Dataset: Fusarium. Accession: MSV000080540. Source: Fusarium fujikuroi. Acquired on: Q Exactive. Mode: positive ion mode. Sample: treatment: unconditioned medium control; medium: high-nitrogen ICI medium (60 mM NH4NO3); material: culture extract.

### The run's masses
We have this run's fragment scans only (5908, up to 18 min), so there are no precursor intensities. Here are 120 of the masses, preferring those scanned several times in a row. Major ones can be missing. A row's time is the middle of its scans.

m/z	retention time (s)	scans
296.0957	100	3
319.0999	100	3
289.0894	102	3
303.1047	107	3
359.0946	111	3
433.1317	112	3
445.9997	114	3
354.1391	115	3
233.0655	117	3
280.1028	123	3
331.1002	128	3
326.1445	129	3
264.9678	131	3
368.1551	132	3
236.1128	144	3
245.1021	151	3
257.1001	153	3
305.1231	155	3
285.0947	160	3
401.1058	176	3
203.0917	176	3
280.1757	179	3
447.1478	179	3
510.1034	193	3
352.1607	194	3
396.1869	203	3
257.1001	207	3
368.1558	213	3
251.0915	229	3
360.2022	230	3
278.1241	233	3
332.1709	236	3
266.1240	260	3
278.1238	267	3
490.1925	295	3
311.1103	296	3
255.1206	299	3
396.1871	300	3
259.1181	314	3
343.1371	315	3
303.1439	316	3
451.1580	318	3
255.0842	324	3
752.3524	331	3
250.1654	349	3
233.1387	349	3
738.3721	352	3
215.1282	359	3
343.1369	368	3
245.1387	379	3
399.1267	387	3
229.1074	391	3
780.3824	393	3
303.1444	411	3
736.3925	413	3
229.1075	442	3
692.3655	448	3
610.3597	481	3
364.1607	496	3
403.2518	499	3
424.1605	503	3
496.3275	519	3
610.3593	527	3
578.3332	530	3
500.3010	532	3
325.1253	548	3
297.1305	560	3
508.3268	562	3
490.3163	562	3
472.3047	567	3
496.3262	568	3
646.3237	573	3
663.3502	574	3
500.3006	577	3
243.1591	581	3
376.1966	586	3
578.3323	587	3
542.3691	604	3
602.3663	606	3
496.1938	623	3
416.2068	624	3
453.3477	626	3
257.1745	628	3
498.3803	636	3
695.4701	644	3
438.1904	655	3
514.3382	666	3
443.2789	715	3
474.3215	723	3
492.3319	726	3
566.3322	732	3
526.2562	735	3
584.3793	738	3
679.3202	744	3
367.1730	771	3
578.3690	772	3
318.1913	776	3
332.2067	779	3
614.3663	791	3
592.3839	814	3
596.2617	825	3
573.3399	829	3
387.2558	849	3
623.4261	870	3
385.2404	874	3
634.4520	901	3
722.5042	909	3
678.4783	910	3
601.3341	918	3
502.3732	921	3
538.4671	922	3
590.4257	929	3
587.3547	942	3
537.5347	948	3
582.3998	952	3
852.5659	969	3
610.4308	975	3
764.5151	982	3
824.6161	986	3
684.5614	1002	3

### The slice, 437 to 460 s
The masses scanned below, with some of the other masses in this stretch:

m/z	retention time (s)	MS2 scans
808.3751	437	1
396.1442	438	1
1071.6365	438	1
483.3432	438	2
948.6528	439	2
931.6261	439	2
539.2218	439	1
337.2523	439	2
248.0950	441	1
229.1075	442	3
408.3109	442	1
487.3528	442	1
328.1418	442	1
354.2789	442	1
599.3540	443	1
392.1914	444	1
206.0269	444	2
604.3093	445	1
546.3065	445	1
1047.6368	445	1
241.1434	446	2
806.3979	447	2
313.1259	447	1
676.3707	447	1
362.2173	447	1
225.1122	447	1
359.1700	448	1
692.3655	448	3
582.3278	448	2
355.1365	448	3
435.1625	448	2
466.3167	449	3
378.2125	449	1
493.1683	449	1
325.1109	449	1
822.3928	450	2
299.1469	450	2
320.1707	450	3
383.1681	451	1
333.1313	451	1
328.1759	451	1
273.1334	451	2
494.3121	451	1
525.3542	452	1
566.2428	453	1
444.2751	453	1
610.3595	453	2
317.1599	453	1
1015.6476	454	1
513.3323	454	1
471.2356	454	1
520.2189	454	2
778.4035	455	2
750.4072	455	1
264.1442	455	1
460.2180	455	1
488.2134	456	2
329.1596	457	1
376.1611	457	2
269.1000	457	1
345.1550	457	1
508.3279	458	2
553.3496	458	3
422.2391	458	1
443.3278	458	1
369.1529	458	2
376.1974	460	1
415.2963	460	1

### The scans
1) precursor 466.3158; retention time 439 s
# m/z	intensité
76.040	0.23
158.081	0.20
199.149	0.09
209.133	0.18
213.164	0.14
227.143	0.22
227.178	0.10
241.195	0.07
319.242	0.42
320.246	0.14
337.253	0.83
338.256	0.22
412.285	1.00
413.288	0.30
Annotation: C26H43NO6, [M+H]+: glycocholic acid or an isomer (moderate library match). OC1CC2C(C(O)CC3CC(O)CCC32C)C2CCC(C(C)CCC(=O)NCC(=O)O)C12C.
Assigned peaks:
412.285 C26H38NO3+ (3 H2O lost)
337.253 C24H33O+
319.242 C24H31+
241.195 C18H25+
227.143 C16H19O+
213.164 C16H21+
209.133 C16H17+
199.149 C15H19+
158.081 C7H12NO3+
76.040 C2H6NO2+

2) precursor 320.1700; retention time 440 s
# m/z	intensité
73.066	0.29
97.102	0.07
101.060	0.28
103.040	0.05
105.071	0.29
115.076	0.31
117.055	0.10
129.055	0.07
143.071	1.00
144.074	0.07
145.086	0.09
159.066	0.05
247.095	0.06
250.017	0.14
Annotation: Likely formula C14H22O7 ([M+NH4]+, ion C14H26NO7+). This scan alone may not settle the call.
Assigned peaks:
159.066 C7H11O4+ (C7H15NO3 lost)
145.086 C7H13O3+ (C7H13NO4 lost)
129.055 C6H9O3+ (C8H17NO4 lost)
117.055 C5H9O3+
115.076 C6H11O2+
105.071 C8H9+
103.040 C4H7O3+
101.060 C5H9O2+
97.102 C7H13+
73.066 C4H9O+

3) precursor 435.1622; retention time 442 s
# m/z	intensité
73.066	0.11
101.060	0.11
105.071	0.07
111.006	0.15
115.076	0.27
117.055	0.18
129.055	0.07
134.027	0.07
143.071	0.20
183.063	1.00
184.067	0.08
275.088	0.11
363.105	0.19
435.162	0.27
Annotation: Fragments with one fitting formula: 117.055 C5H9O3+, 105.071 C8H9+, 101.060 C5H9O2+, 73.066 C4H9O+. Candidate ion formulas, none certain: C20H28NaO9+, score 0.24. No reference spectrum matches.

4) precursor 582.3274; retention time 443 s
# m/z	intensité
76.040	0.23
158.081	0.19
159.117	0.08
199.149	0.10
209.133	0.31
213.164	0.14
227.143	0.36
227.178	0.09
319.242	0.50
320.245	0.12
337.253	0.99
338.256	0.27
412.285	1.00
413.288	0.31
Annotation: Ion formula probably C30H48NO10+. Another ion of the same compound would help confirm this.
Assigned peaks:
412.285 C26H38NO3+ (C4H10O7 lost)
337.253 C24H33O+
319.242 C24H31+
227.143 C16H19O+
213.164 C16H21+
209.133 C16H17+
199.149 C15H19+
159.117 C12H15+
158.081 C7H12NO3+
76.040 C2H6NO2+

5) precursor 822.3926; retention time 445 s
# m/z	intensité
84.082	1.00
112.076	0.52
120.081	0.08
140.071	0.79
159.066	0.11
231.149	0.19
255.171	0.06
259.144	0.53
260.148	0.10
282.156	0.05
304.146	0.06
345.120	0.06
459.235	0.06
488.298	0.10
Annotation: Fragments with one fitting formula: 120.081 C8H10N+, 112.076 C6H10NO+, 84.082 C5H10N+. Commonly read as 84.082 (lysine or pipecolate immonium), though other structures fit. No formula scored well. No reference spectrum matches.

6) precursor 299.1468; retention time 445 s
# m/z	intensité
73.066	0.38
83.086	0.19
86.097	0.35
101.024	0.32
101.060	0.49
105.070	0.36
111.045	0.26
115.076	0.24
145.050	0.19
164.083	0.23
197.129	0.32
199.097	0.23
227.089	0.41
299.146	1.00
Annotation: Fragments with one fitting formula: 105.070 C8H9+, 101.060 C5H9O2+, 101.024 C4H5O3+, 86.097 C5H12N+, 83.086 C6H11+, 73.066 C4H9O+. Commonly read as 86.097 (leucine or isoleucine immonium), though other structures fit. No formula scored well. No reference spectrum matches.

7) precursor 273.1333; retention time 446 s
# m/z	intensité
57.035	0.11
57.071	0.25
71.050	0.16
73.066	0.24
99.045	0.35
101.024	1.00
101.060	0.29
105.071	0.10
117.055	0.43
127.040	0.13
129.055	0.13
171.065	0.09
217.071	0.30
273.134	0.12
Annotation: Ion formula probably C13H21O6+. Another ion of the same compound would help confirm this.
Assigned peaks:
273.134 C13H21O6+ (precursor)
217.071 C9H13O6+ (C4H8 lost)
171.065 C8H11O4+ (C5H10O2 lost)
129.055 C6H9O3+ (C7H12O3 lost)
127.040 C6H7O3+ (C7H14O3 lost)
117.055 C5H9O3+ (C8H12O3 lost)
105.071 C8H9+ (C5H12O6 lost)
101.060 C5H9O2+ (C8H12O4 lost)
101.024 C4H5O3+ (C9H16O3 lost)
99.045 C5H7O2+ (C8H14O4 lost)
73.066 C4H9O+
71.050 C4H7O+
57.071 C4H9+
57.035 C3H5O+

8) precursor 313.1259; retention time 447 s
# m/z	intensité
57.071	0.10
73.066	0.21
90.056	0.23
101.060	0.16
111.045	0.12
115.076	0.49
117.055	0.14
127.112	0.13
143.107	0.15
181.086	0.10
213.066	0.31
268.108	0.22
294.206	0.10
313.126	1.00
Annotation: Fragments with one fitting formula: 127.112 C8H15O+, 117.055 C5H9O3+, 101.060 C5H9O2+, 90.056 C3H8NO2+, 73.066 C4H9O+. No formula scored well. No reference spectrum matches.

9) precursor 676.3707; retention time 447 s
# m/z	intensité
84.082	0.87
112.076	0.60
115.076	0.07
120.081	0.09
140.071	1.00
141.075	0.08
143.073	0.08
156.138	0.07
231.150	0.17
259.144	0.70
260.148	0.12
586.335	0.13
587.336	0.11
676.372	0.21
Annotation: Fragments with one fitting formula: 120.081 C8H10N+, 84.082 C5H10N+. Commonly read as 84.082 (lysine or pipecolate immonium), though other structures fit. No formula scored well. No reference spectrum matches.

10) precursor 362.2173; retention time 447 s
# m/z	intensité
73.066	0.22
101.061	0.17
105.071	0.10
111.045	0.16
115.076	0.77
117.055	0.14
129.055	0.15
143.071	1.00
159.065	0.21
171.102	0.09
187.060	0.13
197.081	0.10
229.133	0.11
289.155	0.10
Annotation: Candidate ion formulas, none certain: C17H32NO7+, score 0.73. Under C17H32NO7+: peaks explained: 197.081 C10H13O4+, 187.060 C8H11O5+, 171.102 C9H15O3+, 159.065 C7H11O4+, 129.055 C6H9O3+, 117.055 C5H9O3+, 115.076 C6H11O2+, 111.045 C6H7O2+, 105.071 C8H9+, 101.061 C5H9O2+, 73.066 C4H9O+. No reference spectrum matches.

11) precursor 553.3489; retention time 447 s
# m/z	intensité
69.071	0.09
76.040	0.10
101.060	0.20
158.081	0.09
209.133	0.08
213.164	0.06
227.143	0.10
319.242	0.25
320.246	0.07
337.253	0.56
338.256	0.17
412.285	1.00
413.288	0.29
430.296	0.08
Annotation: Ion formula probably C29H49N2O8+.
Assigned peaks:
430.296 C26H40NO4+ (C3H9NO4 lost)
412.285 C26H38NO3+
227.143 C16H19O+
213.164 C16H21+
209.133 C16H17+
158.081 C7H12NO3+
101.060 C5H9O2+
76.040 C2H6NO2+
69.071 C5H9+

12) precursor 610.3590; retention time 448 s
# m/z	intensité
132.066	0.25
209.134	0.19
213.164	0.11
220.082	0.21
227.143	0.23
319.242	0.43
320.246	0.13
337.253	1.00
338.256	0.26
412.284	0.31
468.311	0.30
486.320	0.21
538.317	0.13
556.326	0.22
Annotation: Candidate ion formulas, none certain: C32H52NO10+, score 0.54. Under C32H52NO10+: fragment formulas: 538.317 C32H44NO6+, 468.311 C29H42NO4+, 337.253 C24H33O+, 319.242 C24H31+, 227.143 C16H19O+, 220.082 C8H14NO6+, 213.164 C16H21+, 209.134 C16H17+. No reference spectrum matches.

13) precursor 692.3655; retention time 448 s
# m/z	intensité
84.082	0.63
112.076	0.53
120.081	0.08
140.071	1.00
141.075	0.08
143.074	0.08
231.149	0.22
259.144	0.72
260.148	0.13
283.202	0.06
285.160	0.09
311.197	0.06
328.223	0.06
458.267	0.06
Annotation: Fragments with one fitting formula: 120.081 C8H10N+, 112.076 C6H10NO+, 84.082 C5H10N+. Commonly read as 84.082 (lysine or pipecolate immonium), though other structures fit. No formula scored well. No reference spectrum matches.

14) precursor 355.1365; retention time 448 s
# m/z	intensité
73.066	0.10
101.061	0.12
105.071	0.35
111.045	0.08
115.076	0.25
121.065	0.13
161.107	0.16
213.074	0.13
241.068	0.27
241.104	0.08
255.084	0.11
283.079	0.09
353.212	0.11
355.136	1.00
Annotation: Ion formula probably C15H24NaO8+.
Assigned peaks:
355.136 C15H24NaO8+ (precursor)
283.079 C11H16NaO7+ (C4H8O lost)
255.084 C10H16NaO6+ (C5H8O2 lost)
241.068 C9H14NaO6+ (C6H10O2 lost)
213.074 C8H14NaO5+ (C7H10O3 lost)
121.065 C8H9O+
115.076 C6H11O2+
111.045 C6H7O2+
105.071 C8H9+
101.061 C5H9O2+
73.066 C4H9O+

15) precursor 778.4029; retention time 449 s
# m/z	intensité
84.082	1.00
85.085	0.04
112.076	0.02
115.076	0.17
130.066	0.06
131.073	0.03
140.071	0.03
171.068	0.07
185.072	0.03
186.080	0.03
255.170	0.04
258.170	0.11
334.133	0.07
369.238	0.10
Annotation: Fragments with one fitting formula: 130.066 C9H8N+, 115.076 C6H11O2+, 84.082 C5H10N+. Commonly read as 84.082 (lysine or pipecolate immonium), though other structures fit. No formula scored well. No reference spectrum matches.

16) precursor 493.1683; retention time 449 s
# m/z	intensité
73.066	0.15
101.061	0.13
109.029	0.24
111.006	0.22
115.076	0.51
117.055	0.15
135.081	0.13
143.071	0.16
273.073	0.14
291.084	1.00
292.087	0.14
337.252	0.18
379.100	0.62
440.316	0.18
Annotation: Likely formula C22H30O11 ([M+Na]+, ion C22H30NaO11+).
Assigned peaks:
379.100 C16H20NaO9+ (C6H10O2 lost)
291.084 C13H16NaO6+
273.073 C13H14NaO5+
135.081 C9H11O+
117.055 C5H9O3+
115.076 C6H11O2+
111.006 C3H4NaO3+
109.029 C6H5O2+
101.061 C5H9O2+
73.066 C4H9O+

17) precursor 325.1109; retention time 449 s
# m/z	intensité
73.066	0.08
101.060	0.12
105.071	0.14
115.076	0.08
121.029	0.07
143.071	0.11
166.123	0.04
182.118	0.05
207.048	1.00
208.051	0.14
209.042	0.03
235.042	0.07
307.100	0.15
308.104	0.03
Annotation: Fragments with one fitting formula: 105.071 C8H9+, 101.060 C5H9O2+, 73.066 C4H9O+. No formula scored well. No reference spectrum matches.

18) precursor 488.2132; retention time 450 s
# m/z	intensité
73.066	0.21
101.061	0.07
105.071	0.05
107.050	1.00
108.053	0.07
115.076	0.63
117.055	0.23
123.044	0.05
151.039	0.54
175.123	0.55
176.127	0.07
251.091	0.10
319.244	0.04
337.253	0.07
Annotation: Likely formula C22H30O11 ([M+NH4]+, ion C22H34NO11+). Another ion of the same compound would help confirm this.
Assigned peaks:
251.091 C13H15O5+
151.039 C8H7O3+
123.044 C7H7O2+
117.055 C5H9O3+
115.076 C6H11O2+
107.050 C7H7O+
105.071 C8H9+
101.061 C5H9O2+
73.066 C4H9O+

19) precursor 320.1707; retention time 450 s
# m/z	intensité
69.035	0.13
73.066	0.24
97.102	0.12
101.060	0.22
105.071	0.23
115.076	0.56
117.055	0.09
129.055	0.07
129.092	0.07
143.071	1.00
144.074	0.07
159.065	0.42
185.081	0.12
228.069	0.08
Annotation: Ion formula probably C14H26NO7+.
Assigned peaks:
185.081 C9H13O4+ (C5H13NO3 lost)
159.065 C7H11O4+ (C7H15NO3 lost)
129.092 C7H13O2+ (C7H13NO5 lost)
129.055 C6H9O3+ (C8H17NO4 lost)
117.055 C5H9O3+
115.076 C6H11O2+
105.071 C8H9+
101.060 C5H9O2+
97.102 C7H13+
73.066 C4H9O+
69.035 C4H5O+

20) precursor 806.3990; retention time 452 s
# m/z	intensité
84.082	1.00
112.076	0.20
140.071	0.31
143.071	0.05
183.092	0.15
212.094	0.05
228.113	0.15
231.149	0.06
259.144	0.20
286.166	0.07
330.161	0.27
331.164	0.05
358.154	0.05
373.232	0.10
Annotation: Fragments with one fitting formula: 112.076 C6H10NO+, 84.082 C5H10N+. Commonly read as 84.082 (lysine or pipecolate immonium), though other structures fit. No formula scored well. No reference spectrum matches.

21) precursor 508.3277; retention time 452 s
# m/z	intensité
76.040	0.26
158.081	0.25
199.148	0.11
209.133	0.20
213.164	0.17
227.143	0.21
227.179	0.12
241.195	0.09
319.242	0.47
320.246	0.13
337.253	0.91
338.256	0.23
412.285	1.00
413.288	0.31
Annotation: Likely formula C28H45NO7 ([M+H]+, ion C28H46NO7+).
Assigned peaks:
412.285 C26H38NO3+
241.195 C18H25+
227.143 C16H19O+
213.164 C16H21+
209.133 C16H17+
199.148 C15H19+
158.081 C7H12NO3+
76.040 C2H6NO2+

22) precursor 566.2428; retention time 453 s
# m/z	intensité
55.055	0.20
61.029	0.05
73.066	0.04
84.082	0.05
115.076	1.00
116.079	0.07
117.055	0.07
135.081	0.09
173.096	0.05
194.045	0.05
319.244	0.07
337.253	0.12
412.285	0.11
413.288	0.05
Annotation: Fragments with one fitting formula: 135.081 C9H11O+, 117.055 C5H9O3+, 115.076 C6H11O2+. Candidate ion formulas, none certain: C28H40NO9S+, score 0.11. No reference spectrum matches.

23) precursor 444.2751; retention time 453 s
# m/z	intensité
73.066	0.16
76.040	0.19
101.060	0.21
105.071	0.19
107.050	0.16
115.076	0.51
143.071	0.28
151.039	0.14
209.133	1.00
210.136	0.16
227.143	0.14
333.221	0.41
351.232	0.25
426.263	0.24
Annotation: Ion formula probably C26H38NO5+. Likely class: Steroids and steroid derivatives.
Assigned peaks:
426.263 C26H36NO4+ (H2O lost)
351.232 C24H31O2+ (C2H7NO3 lost)
333.221 C24H29O+
227.143 C16H19O+
209.133 C16H17+
151.039 C8H7O3+
115.076 C6H11O2+
107.050 C7H7O+
105.071 C8H9+
101.060 C5H9O2+
76.040 C2H6NO2+
73.066 C4H9O+

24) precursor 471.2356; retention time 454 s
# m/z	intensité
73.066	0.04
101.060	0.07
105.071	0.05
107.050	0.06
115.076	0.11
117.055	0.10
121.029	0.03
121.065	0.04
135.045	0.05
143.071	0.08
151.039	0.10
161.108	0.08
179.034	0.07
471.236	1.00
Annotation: Fragments with one fitting formula: 161.108 C10H13N2+, 117.055 C5H9O3+, 105.071 C8H9+, 101.060 C5H9O2+, 73.066 C4H9O+. No formula scored well. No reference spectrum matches.

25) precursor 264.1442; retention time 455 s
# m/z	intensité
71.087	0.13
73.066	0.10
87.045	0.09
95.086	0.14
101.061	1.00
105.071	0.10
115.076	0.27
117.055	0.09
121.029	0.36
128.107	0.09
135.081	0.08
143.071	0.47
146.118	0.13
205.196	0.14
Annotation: Likely formula C11H18O6 ([M+NH4]+, ion C11H22NO6+).
Assigned peaks:
135.081 C9H11O+
121.029 C7H5O2+
117.055 C5H9O3+ (C6H13NO3 lost)
115.076 C6H11O2+ (C5H11NO4 lost)
105.071 C8H9+
101.061 C5H9O2+ (C6H13NO4 lost)
95.086 C7H11+ (C4H11NO6 lost)
87.045 C4H7O2+ (C7H15NO4 lost)
73.066 C4H9O+ (C7H13NO5 lost)
71.087 C5H11+ (C6H11NO6 lost)

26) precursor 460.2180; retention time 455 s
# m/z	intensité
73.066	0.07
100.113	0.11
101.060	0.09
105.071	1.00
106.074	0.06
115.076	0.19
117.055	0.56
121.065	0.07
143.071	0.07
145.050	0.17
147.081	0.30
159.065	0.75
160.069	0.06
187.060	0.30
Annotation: Candidate ion formulas, none certain: C21H34NO10+, score 0.82. Under C21H34NO10+: fragments: 187.060 C8H11O5+, 159.065 C7H11O4+, 147.081 C10H11O+, 145.050 C6H9O4+, 121.065 C8H9O+, 117.055 C5H9O3+, 115.076 C6H11O2+, 105.071 C8H9+, 101.060 C5H9O2+, 73.066 C4H9O+. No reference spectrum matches.

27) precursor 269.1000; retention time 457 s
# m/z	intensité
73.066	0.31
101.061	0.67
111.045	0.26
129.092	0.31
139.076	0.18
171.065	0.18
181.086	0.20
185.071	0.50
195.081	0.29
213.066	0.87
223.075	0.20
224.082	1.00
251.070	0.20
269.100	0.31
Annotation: Composition C11H18NaO6+; not identified further. Another ion of the same compound would help confirm this.

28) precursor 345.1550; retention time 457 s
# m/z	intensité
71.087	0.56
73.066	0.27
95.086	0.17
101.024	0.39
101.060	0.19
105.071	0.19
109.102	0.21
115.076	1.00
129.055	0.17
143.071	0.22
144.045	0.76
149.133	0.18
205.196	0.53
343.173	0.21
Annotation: Ion formula probably C16H25O8+. Possibly formed in the source.
Assigned peaks:
149.133 C11H17+ (C5H8O8 lost)
129.055 C6H9O3+
115.076 C6H11O2+
109.102 C8H13+
105.071 C8H9+
101.060 C5H9O2+
101.024 C4H5O3+
95.086 C7H11+
73.066 C4H9O+
71.087 C5H11+

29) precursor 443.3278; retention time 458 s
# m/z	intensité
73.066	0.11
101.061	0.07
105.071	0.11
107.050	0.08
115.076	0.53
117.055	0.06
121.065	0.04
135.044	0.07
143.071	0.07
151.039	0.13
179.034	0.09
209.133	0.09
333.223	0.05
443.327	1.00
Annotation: Fragments with one fitting formula: 117.055 C5H9O3+, 107.050 C7H7O+, 105.071 C8H9+, 101.061 C5H9O2+, 73.066 C4H9O+. Candidate ion formulas, none certain: C25H48O4P+, score 0.24; C27H43N2O3+, score 0.21. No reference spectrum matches.

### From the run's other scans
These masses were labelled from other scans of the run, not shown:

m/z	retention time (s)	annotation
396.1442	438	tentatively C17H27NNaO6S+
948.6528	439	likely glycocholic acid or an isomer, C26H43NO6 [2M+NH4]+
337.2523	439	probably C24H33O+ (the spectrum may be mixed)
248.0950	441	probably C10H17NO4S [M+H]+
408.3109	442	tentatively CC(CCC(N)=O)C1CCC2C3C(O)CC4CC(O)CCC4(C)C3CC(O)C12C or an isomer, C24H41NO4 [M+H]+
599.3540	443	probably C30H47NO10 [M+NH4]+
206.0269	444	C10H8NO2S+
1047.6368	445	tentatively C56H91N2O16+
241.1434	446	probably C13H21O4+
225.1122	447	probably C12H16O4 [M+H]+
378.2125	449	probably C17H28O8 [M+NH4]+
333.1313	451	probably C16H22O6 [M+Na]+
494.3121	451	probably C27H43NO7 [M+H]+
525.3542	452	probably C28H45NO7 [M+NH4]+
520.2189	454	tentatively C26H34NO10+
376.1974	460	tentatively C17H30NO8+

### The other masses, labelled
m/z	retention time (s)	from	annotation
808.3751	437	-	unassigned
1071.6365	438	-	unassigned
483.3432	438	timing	probably [M+NH4]+ of the molecule that gives 948.6528 (likely glycocholic acid or an isomer)
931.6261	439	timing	probably [2M+H]+ of the molecule that gives 948.6528 (likely glycocholic acid or an isomer)
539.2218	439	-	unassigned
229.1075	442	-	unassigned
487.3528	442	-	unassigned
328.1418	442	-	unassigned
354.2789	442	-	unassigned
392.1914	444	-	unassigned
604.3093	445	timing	probably [M+Na]+ of the molecule that gives 599.3540 (C30H47NO10)
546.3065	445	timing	probably [M+H-2H2O]+ of the molecule that gives 599.3540 (C30H47NO10)
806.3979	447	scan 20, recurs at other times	unassigned (perhaps background, or a peak's tail)
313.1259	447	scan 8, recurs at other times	unassigned (perhaps background, or a peak's tail)
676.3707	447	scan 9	unassigned
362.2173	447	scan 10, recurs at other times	unassigned (perhaps background, or a peak's tail)
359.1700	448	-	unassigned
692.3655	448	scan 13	unassigned
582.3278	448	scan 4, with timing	probably [M+H]+ of the molecule that gives 599.3540 (C30H47NO10)
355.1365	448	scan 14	tentatively C15H24NaO8+
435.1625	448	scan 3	unassigned
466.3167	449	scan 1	tentatively glycocholic acid or an isomer, C26H43NO6 [M+H]+
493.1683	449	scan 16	probably C22H30O11 [M+Na]+
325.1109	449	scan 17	unassigned
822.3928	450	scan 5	unassigned
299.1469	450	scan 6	unassigned
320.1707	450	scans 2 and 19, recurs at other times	probably C14H22O7 [M+NH4]+ (perhaps background, or a peak's tail)
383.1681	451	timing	probably [M+Na]+ of the molecule that gives 378.2125 (C17H28O8)
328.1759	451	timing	probably [M+NH4]+ of the molecule that gives 333.1313 (C16H22O6)
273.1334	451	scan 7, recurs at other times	tentatively C13H21O6+ (perhaps background, or a peak's tail)
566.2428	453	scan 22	unassigned
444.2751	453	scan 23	tentatively C26H38NO5+
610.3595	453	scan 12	unassigned
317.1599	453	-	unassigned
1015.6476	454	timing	probably [2M+H]+ of the molecule that gives 508.3279 (C28H45NO7)
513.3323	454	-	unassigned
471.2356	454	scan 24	unassigned
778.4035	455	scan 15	unassigned
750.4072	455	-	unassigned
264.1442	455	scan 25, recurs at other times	probably C11H18O6 [M+NH4]+ (perhaps background, or a peak's tail)
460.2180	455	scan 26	unassigned
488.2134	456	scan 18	probably C22H30O11 [M+NH4]+
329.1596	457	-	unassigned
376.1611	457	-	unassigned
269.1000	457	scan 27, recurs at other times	probably C11H18NaO6+ (perhaps background, or a peak's tail)
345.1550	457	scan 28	tentatively C16H25O8+
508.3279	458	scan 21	probably C28H45NO7 [M+H]+
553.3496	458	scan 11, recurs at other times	tentatively C29H49N2O8+ (perhaps background, or a peak's tail)
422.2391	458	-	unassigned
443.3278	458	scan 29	unassigned
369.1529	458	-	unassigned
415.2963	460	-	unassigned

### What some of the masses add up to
- At 439 s, 3 masses probably come from one molecule, likely glycocholic acid or an isomer (C26H43NO6): 948.6528 [2M+NH4]+, 483.3432 [M+NH4]+ and 931.6261 [2M+H]+.
- At 443 s, 4 masses probably come from one molecule, C30H47NO10: 599.3540 [M+NH4]+, 582.3278 [M+H]+, 604.3093 [M+Na]+ and 546.3065 [M+H-2H2O]+.
- At 449 s, 2 masses probably come from one molecule, C17H28O8: 378.2125 [M+NH4]+ and 383.1681 [M+Na]+.
- At 451 s, 2 masses probably come from one molecule, C16H22O6: 333.1313 [M+Na]+ and 328.1759 [M+NH4]+.
- At 458 s, 2 masses probably come from one molecule, C28H45NO7: 508.3279 [M+H]+ and 1015.6476 [2M+H]+.